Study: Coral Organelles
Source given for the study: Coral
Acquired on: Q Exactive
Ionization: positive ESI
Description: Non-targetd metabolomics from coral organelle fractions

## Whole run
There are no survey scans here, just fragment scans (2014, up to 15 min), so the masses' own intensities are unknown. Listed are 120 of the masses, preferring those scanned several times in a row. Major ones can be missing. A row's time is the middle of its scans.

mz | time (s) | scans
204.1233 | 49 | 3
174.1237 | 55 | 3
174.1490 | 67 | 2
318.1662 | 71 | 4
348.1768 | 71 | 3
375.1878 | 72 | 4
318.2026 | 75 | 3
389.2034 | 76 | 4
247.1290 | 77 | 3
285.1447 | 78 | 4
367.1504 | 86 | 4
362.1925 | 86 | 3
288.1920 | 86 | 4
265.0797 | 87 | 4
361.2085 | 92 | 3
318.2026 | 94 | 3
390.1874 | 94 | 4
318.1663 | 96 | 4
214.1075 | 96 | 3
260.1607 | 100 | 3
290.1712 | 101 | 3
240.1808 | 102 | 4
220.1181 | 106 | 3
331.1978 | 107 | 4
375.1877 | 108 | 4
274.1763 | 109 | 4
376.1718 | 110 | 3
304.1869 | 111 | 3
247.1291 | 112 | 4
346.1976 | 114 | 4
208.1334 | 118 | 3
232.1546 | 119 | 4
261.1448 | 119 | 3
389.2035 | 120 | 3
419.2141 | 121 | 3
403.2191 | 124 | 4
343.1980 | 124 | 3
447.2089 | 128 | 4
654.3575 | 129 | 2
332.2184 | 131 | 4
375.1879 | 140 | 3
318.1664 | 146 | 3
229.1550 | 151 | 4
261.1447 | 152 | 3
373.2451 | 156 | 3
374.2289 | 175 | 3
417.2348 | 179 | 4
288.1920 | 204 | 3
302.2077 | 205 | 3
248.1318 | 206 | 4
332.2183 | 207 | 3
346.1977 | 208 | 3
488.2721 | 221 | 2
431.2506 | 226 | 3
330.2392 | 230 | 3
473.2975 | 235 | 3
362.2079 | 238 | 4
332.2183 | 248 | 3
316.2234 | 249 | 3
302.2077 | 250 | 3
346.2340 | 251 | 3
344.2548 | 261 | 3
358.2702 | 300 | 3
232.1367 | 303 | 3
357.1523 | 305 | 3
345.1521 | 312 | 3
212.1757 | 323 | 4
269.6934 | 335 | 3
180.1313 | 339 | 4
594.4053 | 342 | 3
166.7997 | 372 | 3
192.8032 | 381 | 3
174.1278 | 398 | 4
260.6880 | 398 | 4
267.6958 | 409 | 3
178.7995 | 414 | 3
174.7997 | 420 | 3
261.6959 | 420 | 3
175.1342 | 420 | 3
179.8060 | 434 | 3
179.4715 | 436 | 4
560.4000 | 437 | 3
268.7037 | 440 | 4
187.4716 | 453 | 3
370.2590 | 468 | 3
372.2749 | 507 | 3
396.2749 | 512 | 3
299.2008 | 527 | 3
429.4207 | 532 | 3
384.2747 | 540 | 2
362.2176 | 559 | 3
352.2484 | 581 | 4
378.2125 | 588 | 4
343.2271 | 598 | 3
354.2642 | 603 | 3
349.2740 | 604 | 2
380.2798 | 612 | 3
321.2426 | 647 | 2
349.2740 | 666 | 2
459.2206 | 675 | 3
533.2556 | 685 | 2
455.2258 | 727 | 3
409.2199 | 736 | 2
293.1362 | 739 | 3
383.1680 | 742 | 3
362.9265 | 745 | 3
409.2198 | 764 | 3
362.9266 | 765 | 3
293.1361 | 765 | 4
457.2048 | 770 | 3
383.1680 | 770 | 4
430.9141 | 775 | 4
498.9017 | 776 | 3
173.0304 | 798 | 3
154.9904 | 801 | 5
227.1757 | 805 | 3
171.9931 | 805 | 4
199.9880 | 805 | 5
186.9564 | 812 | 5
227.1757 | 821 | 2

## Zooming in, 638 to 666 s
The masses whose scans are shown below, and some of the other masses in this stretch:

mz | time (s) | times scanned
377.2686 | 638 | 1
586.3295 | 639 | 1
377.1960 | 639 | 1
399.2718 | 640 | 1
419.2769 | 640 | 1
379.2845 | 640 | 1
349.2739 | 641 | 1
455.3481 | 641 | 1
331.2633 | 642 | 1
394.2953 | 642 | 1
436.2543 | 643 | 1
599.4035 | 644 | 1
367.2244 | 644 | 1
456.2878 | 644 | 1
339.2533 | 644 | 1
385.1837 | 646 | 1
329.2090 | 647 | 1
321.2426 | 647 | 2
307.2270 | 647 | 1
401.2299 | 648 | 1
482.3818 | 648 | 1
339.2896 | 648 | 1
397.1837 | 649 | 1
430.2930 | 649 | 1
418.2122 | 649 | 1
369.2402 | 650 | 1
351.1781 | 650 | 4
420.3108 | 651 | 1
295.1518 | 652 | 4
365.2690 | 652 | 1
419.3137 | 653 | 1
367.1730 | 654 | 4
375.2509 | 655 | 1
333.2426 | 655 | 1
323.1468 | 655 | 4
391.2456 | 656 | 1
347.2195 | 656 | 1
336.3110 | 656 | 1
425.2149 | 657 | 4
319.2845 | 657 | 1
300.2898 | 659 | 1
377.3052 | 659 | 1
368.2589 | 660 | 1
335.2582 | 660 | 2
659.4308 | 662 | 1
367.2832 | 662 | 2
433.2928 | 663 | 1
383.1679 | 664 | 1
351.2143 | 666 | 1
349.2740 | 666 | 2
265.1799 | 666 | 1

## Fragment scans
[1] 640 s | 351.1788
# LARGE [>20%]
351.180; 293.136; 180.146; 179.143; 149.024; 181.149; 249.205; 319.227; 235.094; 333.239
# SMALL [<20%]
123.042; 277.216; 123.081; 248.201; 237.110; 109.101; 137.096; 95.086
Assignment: Likely formula C17H28O6 ([M+Na]+, ion C17H28NaO6+). This scan alone may not settle the call. Confidence 0.79.
Peak formulas, by exact mass: 351.180: C17H28NaO6+ (precursor) | 293.136: C14H22NaO5+ loss of C3H6O | 237.110: C11H18NaO4+ | 235.094: C11H16NaO4+ | 179.143: C12H19O+ | 149.024: C8H5O3+ | 137.096: C9H13O+ | 123.081: C8H11O+ | 123.042: C5H8NaO2+ | 109.101: C8H13+ | 95.086: C7H11+

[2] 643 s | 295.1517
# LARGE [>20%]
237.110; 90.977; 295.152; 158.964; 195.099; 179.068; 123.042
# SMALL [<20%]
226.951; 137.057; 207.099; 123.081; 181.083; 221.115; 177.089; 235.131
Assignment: Best ion formula, uncertain: C14H24NaO5+. Confidence 0.58.
Peak formulas, by exact mass: 295.152: C14H24NaO5+ (precursor) | 237.110: C11H18NaO4+ loss of C3H6O | 221.115: C11H18NaO3+ loss of C3H6O2 | 207.099: C10H16NaO3+ loss of C4H8O2 | 195.099: C9H16NaO3+ | 181.083: C8H14NaO3+ | 179.068: C8H12NaO3+ | 137.057: C6H10NaO2+ | 123.081: C8H11O+ | 123.042: C5H8NaO2+

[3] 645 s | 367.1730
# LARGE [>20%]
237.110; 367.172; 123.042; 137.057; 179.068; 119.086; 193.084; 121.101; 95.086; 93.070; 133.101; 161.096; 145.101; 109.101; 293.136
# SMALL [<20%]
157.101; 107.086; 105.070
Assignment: Best ion formula, uncertain: C17H28NaO7+. Confidence 0.76.
Peak formulas, by exact mass: 367.172: C17H28NaO7+ (precursor) | 293.136: C14H22NaO5+ loss of C3H6O2 | 237.110: C11H18NaO4+ | 193.084: C9H14NaO3+ | 179.068: C8H12NaO3+ | 161.096: C11H13O+ | 157.101: C12H13+ | 145.101: C11H13+ | 137.057: C6H10NaO2+ | 133.101: C10H13+ | 123.042: C5H8NaO2+ | 121.101: C9H13+ | 119.086: C9H11+ | 109.101: C8H13+ | 107.086: C8H11+ | 105.070: C8H9+ | 95.086: C7H11+ | 93.070: C7H9+

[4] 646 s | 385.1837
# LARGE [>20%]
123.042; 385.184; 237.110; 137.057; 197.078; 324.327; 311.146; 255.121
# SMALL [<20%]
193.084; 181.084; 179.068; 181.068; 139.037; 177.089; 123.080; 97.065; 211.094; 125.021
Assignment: Best ion formula, uncertain: C17H30NaO8+. Confidence 0.62.
Peak formulas, by exact mass: 385.184: C17H30NaO8+ (precursor) | 311.146: C14H24NaO6+ loss of C3H6O2 | 255.121: C11H20NaO5+ | 237.110: C11H18NaO4+ | 211.094: C9H16NaO4+ | 197.078: C8H14NaO4+ | 193.084: C9H14NaO3+ | 181.084: C8H14NaO3+ | 179.068: C8H12NaO3+ | 177.089: C9H14NaO2+ | 139.037: C5H8NaO3+ | 137.057: C6H10NaO2+ | 125.021: C4H6NaO3+ | 123.080: C8H11O+ | 123.042: C5H8NaO2+ | 97.065: C6H9O+

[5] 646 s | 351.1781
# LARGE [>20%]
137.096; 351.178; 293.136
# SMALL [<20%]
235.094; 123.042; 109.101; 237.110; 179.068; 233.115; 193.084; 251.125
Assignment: Likely formula C17H28O6 ([M+Na]+, ion C17H28NaO6+). Confidence 0.77.
Peak formulas, by exact mass: 351.178: C17H28NaO6+ (precursor) | 293.136: C14H22NaO5+ loss of C3H6O | 237.110: C11H18NaO4+ | 235.094: C11H16NaO4+ | 233.115: C12H18NaO3+ | 193.084: C9H14NaO3+ | 179.068: C8H12NaO3+ | 137.096: C9H13O+ | 123.042: C5H8NaO2+ | 109.101: C8H13+

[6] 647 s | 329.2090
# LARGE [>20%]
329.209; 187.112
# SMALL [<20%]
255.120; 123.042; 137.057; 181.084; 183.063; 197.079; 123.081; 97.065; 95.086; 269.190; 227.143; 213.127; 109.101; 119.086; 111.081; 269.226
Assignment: Best ion formula, uncertain: C19H30NaO3+. Confidence 0.69.
Peak formulas, by exact mass: 329.209: C19H30NaO3+ (precursor) | 269.190: C19H25O+ | 227.143: C16H19O+ | 187.112: C13H15O+ | 181.084: C8H14NaO3+ | 137.057: C6H10NaO2+ | 123.081: C8H11O+ | 123.042: C5H8NaO2+ | 119.086: C9H11+ | 111.081: C7H11O+ | 109.101: C8H13+ | 97.065: C6H9O+ | 95.086: C7H11+
Possible structures for C19H30O3 [M+Na]+ (probability): Oxandrolone, CC12COC(=O)CC1CCC1C2CCC2(C)C1CCC2(C)O 0.14 | something else 0.86

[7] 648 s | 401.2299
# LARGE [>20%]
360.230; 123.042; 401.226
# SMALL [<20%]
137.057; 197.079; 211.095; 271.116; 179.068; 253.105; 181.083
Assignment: Best ion formula, uncertain: C22H34NaO5+. Confidence 0.63.
Peak formulas, by exact mass: 401.226: C22H34NaO5+ (precursor) | 360.230: C22H32O4+• | 253.105: C11H18NaO5+ | 211.095: C9H16NaO4+ | 197.079: C8H14NaO4+ | 179.068: C8H12NaO3+ | 137.057: C6H10NaO2+ | 123.042: C5H8NaO2+

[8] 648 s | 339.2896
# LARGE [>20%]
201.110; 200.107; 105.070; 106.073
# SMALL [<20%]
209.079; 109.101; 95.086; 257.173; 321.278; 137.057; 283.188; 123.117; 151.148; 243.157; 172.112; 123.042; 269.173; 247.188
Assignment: Ion formula C21H39O3+; adduct and structure open. This scan alone may not settle the call.

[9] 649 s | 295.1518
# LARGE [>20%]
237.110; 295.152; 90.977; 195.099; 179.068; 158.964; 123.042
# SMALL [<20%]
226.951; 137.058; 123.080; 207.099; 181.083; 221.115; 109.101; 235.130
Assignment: Best ion formula, uncertain: C14H24NaO5+. Confidence 0.58.
Peak formulas, by exact mass: 295.152: C14H24NaO5+ (precursor) | 237.110: C11H18NaO4+ loss of C3H6O | 207.099: C10H16NaO3+ loss of C4H8O2 | 195.099: C9H16NaO3+ | 181.083: C8H14NaO3+ | 179.068: C8H12NaO3+ | 137.058: C6H10NaO2+ | 123.080: C8H11O+ | 123.042: C5H8NaO2+

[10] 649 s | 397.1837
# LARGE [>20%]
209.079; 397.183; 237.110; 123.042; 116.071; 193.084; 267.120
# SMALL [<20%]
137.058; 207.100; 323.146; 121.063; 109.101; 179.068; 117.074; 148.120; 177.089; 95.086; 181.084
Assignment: Likely formula C18H30O8 ([M+Na]+, ion C18H30NaO8+). Confidence 0.88.
Peak formulas, by exact mass: 397.183: C18H30NaO8+ (precursor) | 267.120: C12H20NaO5+ | 237.110: C11H18NaO4+ | 209.079: C9H14NaO4+ | 207.100: C10H16NaO3+ | 193.084: C9H14NaO3+ | 181.084: C8H14NaO3+ | 179.068: C8H12NaO3+ | 177.089: C9H14NaO2+ | 137.058: C6H10NaO2+ | 123.042: C5H8NaO2+ | 121.063: C6H10NaO+ | 109.101: C8H13+ | 95.086: C7H11+

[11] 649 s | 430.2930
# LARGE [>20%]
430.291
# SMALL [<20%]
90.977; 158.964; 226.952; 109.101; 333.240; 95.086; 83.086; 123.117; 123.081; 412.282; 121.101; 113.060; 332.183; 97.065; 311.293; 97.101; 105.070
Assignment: Likely formula C24H41NO4 ([M+Na]+, ion C24H41NNaO4+). Another ion of the same compound would help confirm this. Confidence 0.74.
Peak formulas, by exact mass: 430.291: C24H41NNaO4+ (precursor) | 412.282: C24H39NNaO3+ loss of H2O | 333.240: C19H34NaO3+ loss of C5H7NO | 332.183: C17H27NNaO4+ loss of C7H14 | 123.117: C9H15+ | 123.081: C8H11O+ | 121.101: C9H13+ | 113.060: C6H9O2+ | 109.101: C8H13+ | 105.070: C8H9+ | 97.101: C7H13+ | 97.065: C6H9O+ | 95.086: C7H11+ | 83.086: C6H11+

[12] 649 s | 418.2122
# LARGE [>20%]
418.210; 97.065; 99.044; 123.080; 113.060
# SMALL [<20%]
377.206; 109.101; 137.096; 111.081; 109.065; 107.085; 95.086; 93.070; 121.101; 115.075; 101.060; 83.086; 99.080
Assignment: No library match. Candidate ion formulas, none certain: C25H28N3O3+, score 0.09. Fragments with one fitting formula: 137.096 C9H13O+, 123.080 C8H11O+, 121.101 C9H13+, 115.075 C6H11O2+, 113.060 C6H9O2+, 111.081 C7H11O+, 109.101 C8H13+, 109.065 C7H9O+, 107.085 C8H11+, 101.060 C5H9O2+, 99.080 C6H11O+, 99.044 C5H7O2+, 97.065 C6H9O+, 95.086 C7H11+, 93.070 C7H9+, 83.086 C6H11+.

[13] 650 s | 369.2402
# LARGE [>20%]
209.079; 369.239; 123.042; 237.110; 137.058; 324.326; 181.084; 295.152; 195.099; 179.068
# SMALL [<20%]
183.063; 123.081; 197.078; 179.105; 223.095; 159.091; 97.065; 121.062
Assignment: Best ion formula, uncertain: C22H34NaO3+. Possibly formed in the source.

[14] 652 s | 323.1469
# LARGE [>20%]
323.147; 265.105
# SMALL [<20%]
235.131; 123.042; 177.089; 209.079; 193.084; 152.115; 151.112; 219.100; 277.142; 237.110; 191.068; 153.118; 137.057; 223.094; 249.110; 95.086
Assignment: Likely formula C15H24O6 ([M+Na]+, ion C15H24NaO6+). Confidence 0.87.
Peak formulas, by exact mass: 323.147: C15H24NaO6+ (precursor) | 277.142: C14H22NaO4+ loss of CH2O2 | 265.105: C12H18NaO5+ loss of C3H6O | 249.110: C12H18NaO4+ loss of C3H6O2 | 237.110: C11H18NaO4+ loss of C4H6O2 | 235.131: C12H20NaO3+ loss of C3H4O3 | 223.094: C10H16NaO4+ | 219.100: C11H16NaO3+ | 209.079: C9H14NaO4+ | 193.084: C9H14NaO3+ | 191.068: C9H12NaO3+ | 177.089: C9H14NaO2+ | 151.112: C10H15O+ | 137.057: C6H10NaO2+ | 123.042: C5H8NaO2+ | 95.086: C7H11+

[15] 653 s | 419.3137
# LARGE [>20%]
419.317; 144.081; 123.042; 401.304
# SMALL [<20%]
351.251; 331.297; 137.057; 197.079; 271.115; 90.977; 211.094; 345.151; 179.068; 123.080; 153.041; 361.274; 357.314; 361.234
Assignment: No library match. No confident formula. Mass differences fit C5H8 to 351.251. Fragments with one fitting formula: 144.081 C10H10N+, 123.080 C8H11O+.

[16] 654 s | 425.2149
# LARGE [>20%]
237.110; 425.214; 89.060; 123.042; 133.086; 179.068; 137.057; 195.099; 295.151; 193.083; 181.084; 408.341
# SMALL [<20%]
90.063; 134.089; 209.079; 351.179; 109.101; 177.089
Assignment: Likely formula C20H34O8 ([M+Na]+, ion C20H34NaO8+). Confidence 0.88.
Peak formulas, by exact mass: 425.214: C20H34NaO8+ (precursor) | 351.179: C17H28NaO6+ loss of C3H6O2 | 295.151: C14H24NaO5+ | 237.110: C11H18NaO4+ | 209.079: C9H14NaO4+ | 195.099: C9H16NaO3+ | 193.083: C9H14NaO3+ | 181.084: C8H14NaO3+ | 179.068: C8H12NaO3+ | 177.089: C9H14NaO2+ | 137.057: C6H10NaO2+ | 133.086: C6H13O3+ | 123.042: C5H8NaO2+ | 109.101: C8H13+ | 89.060: C4H9O2+

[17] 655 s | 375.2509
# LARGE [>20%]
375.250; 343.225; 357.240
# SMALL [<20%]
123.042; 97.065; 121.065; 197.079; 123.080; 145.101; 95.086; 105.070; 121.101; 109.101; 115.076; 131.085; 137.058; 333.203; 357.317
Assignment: Best ion formula, uncertain: C21H36NaO4+. Confidence 0.87.
Peak formulas, by exact mass: 375.250: C21H36NaO4+ (precursor) | 357.240: C21H34NaO3+ loss of H2O | 343.225: C20H32NaO3+ loss of CH4O | 333.203: C18H30NaO4+ loss of C3H6 | 197.079: C8H14NaO4+ | 145.101: C11H13+ | 137.058: C6H10NaO2+ | 131.085: C10H11+ | 123.080: C8H11O+ | 123.042: C5H8NaO2+ | 121.101: C9H13+ | 121.065: C8H9O+ | 115.076: C6H11O2+ | 109.101: C8H13+ | 105.070: C8H9+ | 97.065: C6H9O+ | 95.086: C7H11+

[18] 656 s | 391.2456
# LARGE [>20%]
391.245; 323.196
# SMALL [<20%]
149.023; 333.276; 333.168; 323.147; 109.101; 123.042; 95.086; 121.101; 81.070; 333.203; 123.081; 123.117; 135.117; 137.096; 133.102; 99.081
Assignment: Likely formula C21H36O5 ([M+Na]+, ion C21H36NaO5+). This scan alone may not settle the call. Confidence 0.86.
Peak formulas, by exact mass: 391.245: C21H36NaO5+ (precursor) | 333.203: C18H30NaO4+ loss of C3H6O | 333.168: C17H26NaO5+ loss of C4H10 | 149.023: C8H5O3+ | 137.096: C9H13O+ | 135.117: C10H15+ | 133.102: C10H13+ | 123.117: C9H15+ | 123.081: C8H11O+ | 123.042: C5H8NaO2+ | 121.101: C9H13+ | 109.101: C8H13+ | 99.081: C6H11O+ | 95.086: C7H11+ | 81.070: C6H9+

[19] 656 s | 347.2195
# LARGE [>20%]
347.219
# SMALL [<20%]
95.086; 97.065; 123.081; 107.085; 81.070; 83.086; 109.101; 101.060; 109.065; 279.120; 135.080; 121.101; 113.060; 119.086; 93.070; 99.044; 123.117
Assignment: Best ion formula, uncertain: C19H32NaO4+. The call may need more than this one scan. Confidence 0.58.
Peak formulas, by exact mass: 347.219: C19H32NaO4+ (precursor) | 135.080: C9H11O+ | 123.117: C9H15+ | 123.081: C8H11O+ | 121.101: C9H13+ | 119.086: C9H11+ | 113.060: C6H9O2+ | 109.101: C8H13+ | 109.065: C7H9O+ | 107.085: C8H11+ | 101.060: C5H9O2+ | 99.044: C5H7O2+ | 97.065: C6H9O+ | 95.086: C7H11+ | 93.070: C7H9+ | 83.086: C6H11+ | 81.070: C6H9+

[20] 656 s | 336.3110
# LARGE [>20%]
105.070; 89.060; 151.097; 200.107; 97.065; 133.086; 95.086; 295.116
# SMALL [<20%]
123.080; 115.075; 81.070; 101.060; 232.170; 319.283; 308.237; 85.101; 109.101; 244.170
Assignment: Best ion formula, uncertain: C18H42NO4+. Confidence 0.60.
Peak formulas, by exact mass: 151.097: C6H15O4+ | 123.080: C8H11O+ | 115.075: C6H11O2+ | 109.101: C8H13+ | 105.070: C8H9+ | 101.060: C5H9O2+ | 97.065: C6H9O+ | 95.086: C7H11+ | 85.101: C6H13+ | 81.070: C6H9+
Possible structures for C18H38O4 [M+NH4]+ (probability): Triethylene Glycol Monododecyl Ether, CCCCCCCCCCCCOCCOCCOCCO 0.20 | Tergitol TMN-6, CC(C)CC(C)CC(CC(C)C)OCCOCCOCCO 0.03 | something else 0.77

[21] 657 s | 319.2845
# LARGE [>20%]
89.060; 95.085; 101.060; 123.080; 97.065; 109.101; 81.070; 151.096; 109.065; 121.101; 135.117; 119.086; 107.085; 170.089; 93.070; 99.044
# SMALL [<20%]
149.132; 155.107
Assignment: Likely formula C18H38O4 ([M+H]+, ion C18H39O4+). This scan alone may not settle the call. Confidence 0.76.
Peak formulas, by exact mass: 155.107: C9H15O2+ | 151.096: C6H15O4+ | 149.132: C11H17+ | 135.117: C10H15+ | 123.080: C8H11O+ | 121.101: C9H13+ | 119.086: C9H11+ | 109.101: C8H13+ | 109.065: C7H9O+ | 107.085: C8H11+ | 101.060: C5H9O2+ | 99.044: C5H7O2+ | 97.065: C6H9O+ | 95.085: C7H11+ | 93.070: C7H9+ | 81.070: C6H9+
Possible structures for C18H38O4 [M+H]+ (probability): Triethylene Glycol Monododecyl Ether, CCCCCCCCCCCCOCCOCCOCCO 0.14 | something else 0.86

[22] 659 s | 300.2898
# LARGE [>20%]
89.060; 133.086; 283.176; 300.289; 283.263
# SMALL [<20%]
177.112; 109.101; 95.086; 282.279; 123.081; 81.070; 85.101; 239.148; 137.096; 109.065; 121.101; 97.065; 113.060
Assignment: Ion formula C18H38NO2+; adduct and structure open. Confidence 1.00.
Peak formulas, by exact mass: 300.289: C18H38NO2+ (precursor) | 283.263: C18H35O2+ loss of NH3 | 282.279: C18H36NO+ loss of H2O | 137.096: C9H13O+ | 123.081: C8H11O+ | 109.101: C8H13+ | 95.086: C7H11+ | 85.101: C6H13+ | 81.070: C6H9+

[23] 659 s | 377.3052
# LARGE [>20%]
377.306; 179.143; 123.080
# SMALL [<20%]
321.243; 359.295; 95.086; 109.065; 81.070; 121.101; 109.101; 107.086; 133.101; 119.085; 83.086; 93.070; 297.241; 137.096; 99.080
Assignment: Ion formula C24H41O3+; adduct and structure open. Confidence 0.99. Class: Fatty Acyls.
Peak formulas, by exact mass: 377.306: C24H41O3+ (precursor) | 359.295: C24H39O2+ loss of H2O | 321.243: C20H33O3+ loss of C4H8 | 179.143: C12H19O+ | 133.101: C10H13+ | 123.080: C8H11O+ | 121.101: C9H13+ | 119.085: C9H11+ | 109.101: C8H13+ | 109.065: C7H9O+ | 107.086: C8H11+ | 95.086: C7H11+ | 83.086: C6H11+ | 81.070: C6H9+

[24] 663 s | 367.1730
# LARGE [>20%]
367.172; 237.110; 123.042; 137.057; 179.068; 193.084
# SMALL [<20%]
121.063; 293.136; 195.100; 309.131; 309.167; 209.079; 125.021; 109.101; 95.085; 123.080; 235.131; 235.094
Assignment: Likely formula C17H28O7 ([M+Na]+, ion C17H28NaO7+). Confidence 0.82.
Peak formulas, by exact mass: 367.172: C17H28NaO7+ (precursor) | 309.167: C15H26NaO5+ loss of C2H2O2 | 309.131: C14H22NaO6+ loss of C3H6O | 293.136: C14H22NaO5+ loss of C3H6O2 | 237.110: C11H18NaO4+ | 235.131: C12H20NaO3+ | 235.094: C11H16NaO4+ | 209.079: C9H14NaO4+ | 195.100: C9H16NaO3+ | 193.084: C9H14NaO3+ | 179.068: C8H12NaO3+ | 137.057: C6H10NaO2+ | 125.021: C4H6NaO3+ | 123.080: C8H11O+ | 123.042: C5H8NaO2+ | 121.063: C6H10NaO+ | 109.101: C8H13+ | 95.085: C7H11+

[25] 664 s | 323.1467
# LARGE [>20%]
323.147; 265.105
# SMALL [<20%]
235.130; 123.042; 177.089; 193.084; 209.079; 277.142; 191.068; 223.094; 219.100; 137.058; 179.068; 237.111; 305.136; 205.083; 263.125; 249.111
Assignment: Likely formula C15H24O6 ([M+Na]+, ion C15H24NaO6+). Confidence 0.89.
Peak formulas, by exact mass: 323.147: C15H24NaO6+ (precursor) | 305.136: C15H22NaO5+ loss of H2O | 277.142: C14H22NaO4+ loss of CH2O2 | 265.105: C12H18NaO5+ loss of C3H6O | 237.111: C11H18NaO4+ loss of C4H6O2 | 235.130: C12H20NaO3+ loss of C3H4O3 | 223.094: C10H16NaO4+ | 219.100: C11H16NaO3+ | 209.079: C9H14NaO4+ | 205.083: C10H14NaO3+ | 193.084: C9H14NaO3+ | 191.068: C9H12NaO3+ | 179.068: C8H12NaO3+ | 177.089: C9H14NaO2+ | 137.058: C6H10NaO2+ | 123.042: C5H8NaO2+

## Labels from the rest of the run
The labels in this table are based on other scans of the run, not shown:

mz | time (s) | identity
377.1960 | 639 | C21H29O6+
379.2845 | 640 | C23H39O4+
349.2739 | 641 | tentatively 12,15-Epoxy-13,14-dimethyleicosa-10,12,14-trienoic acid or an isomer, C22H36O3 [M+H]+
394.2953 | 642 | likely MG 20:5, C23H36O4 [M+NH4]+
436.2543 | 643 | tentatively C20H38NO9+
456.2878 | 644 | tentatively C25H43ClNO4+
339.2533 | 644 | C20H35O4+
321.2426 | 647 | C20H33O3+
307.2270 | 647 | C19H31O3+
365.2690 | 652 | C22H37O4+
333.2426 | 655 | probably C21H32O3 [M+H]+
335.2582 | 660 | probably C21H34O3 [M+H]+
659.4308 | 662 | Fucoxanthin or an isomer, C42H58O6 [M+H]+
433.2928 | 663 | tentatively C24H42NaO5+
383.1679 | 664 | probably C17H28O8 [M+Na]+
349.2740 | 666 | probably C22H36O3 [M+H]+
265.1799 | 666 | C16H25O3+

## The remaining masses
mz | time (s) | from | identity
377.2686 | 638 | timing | probably [M+H]+ of the molecule that gives 394.2953 (likely MG 20:5)
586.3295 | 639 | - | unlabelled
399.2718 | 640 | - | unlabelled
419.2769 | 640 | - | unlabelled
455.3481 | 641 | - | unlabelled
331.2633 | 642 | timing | probably [M+H-H2O]+ of the molecule that gives 349.2739 (C22H36O3)
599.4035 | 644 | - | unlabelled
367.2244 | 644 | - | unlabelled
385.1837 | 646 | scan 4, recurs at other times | tentatively C17H30NaO8+ (perhaps background, or a peak's tail)
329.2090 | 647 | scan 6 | tentatively C19H30NaO3+
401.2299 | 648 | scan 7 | tentatively C22H34NaO5+
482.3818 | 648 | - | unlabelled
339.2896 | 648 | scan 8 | probably C21H39O3+
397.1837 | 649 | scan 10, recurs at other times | probably C18H30O8 [M+Na]+ (perhaps background, or a peak's tail)
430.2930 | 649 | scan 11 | probably C24H41NO4 [M+Na]+
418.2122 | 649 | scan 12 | unlabelled
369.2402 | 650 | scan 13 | tentatively C22H34NaO3+
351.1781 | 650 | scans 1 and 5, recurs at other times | probably C17H28O6 [M+Na]+ (perhaps background, or a peak's tail)
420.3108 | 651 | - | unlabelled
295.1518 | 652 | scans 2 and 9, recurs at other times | tentatively C14H24NaO5+ (perhaps background, or a peak's tail)
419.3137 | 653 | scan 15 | unlabelled
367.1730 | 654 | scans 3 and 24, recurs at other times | probably C17H28O7 [M+Na]+ (perhaps background, or a peak's tail)
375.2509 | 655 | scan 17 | tentatively C21H36NaO4+
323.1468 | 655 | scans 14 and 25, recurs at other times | probably C15H24O6 [M+Na]+ (perhaps background, or a peak's tail)
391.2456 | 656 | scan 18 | probably C21H36O5 [M+Na]+
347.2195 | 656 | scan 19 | tentatively C19H32NaO4+
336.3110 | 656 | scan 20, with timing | probably [M+NH4]+ of the molecule that gives 319.2845 (C18H38O4)
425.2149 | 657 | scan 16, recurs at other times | probably C20H34O8 [M+Na]+ (perhaps background, or a peak's tail)
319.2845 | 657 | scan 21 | probably C18H38O4 [M+H]+
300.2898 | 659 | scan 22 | C18H38NO2+
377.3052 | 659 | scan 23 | C24H41O3+
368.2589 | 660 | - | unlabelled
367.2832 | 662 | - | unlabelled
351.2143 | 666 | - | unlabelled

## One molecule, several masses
- At 641 s, 2 masses probably come from one molecule, tentatively 12,15-Epoxy-13,14-dimethyleicosa-10,12,14-trienoic acid or an isomer (C22H36O3): 349.2739 [M+H]+ and 331.2633 [M+H-H2O]+.
- At 642 s, 2 masses probably come from one molecule, likely MG 20:5 (C23H36O4): 394.2953 [M+NH4]+ and 377.2686 [M+H]+.
- At 657 s, 2 masses probably come from one molecule, C18H38O4: 319.2845 [M+H]+ and 336.3110 [M+NH4]+.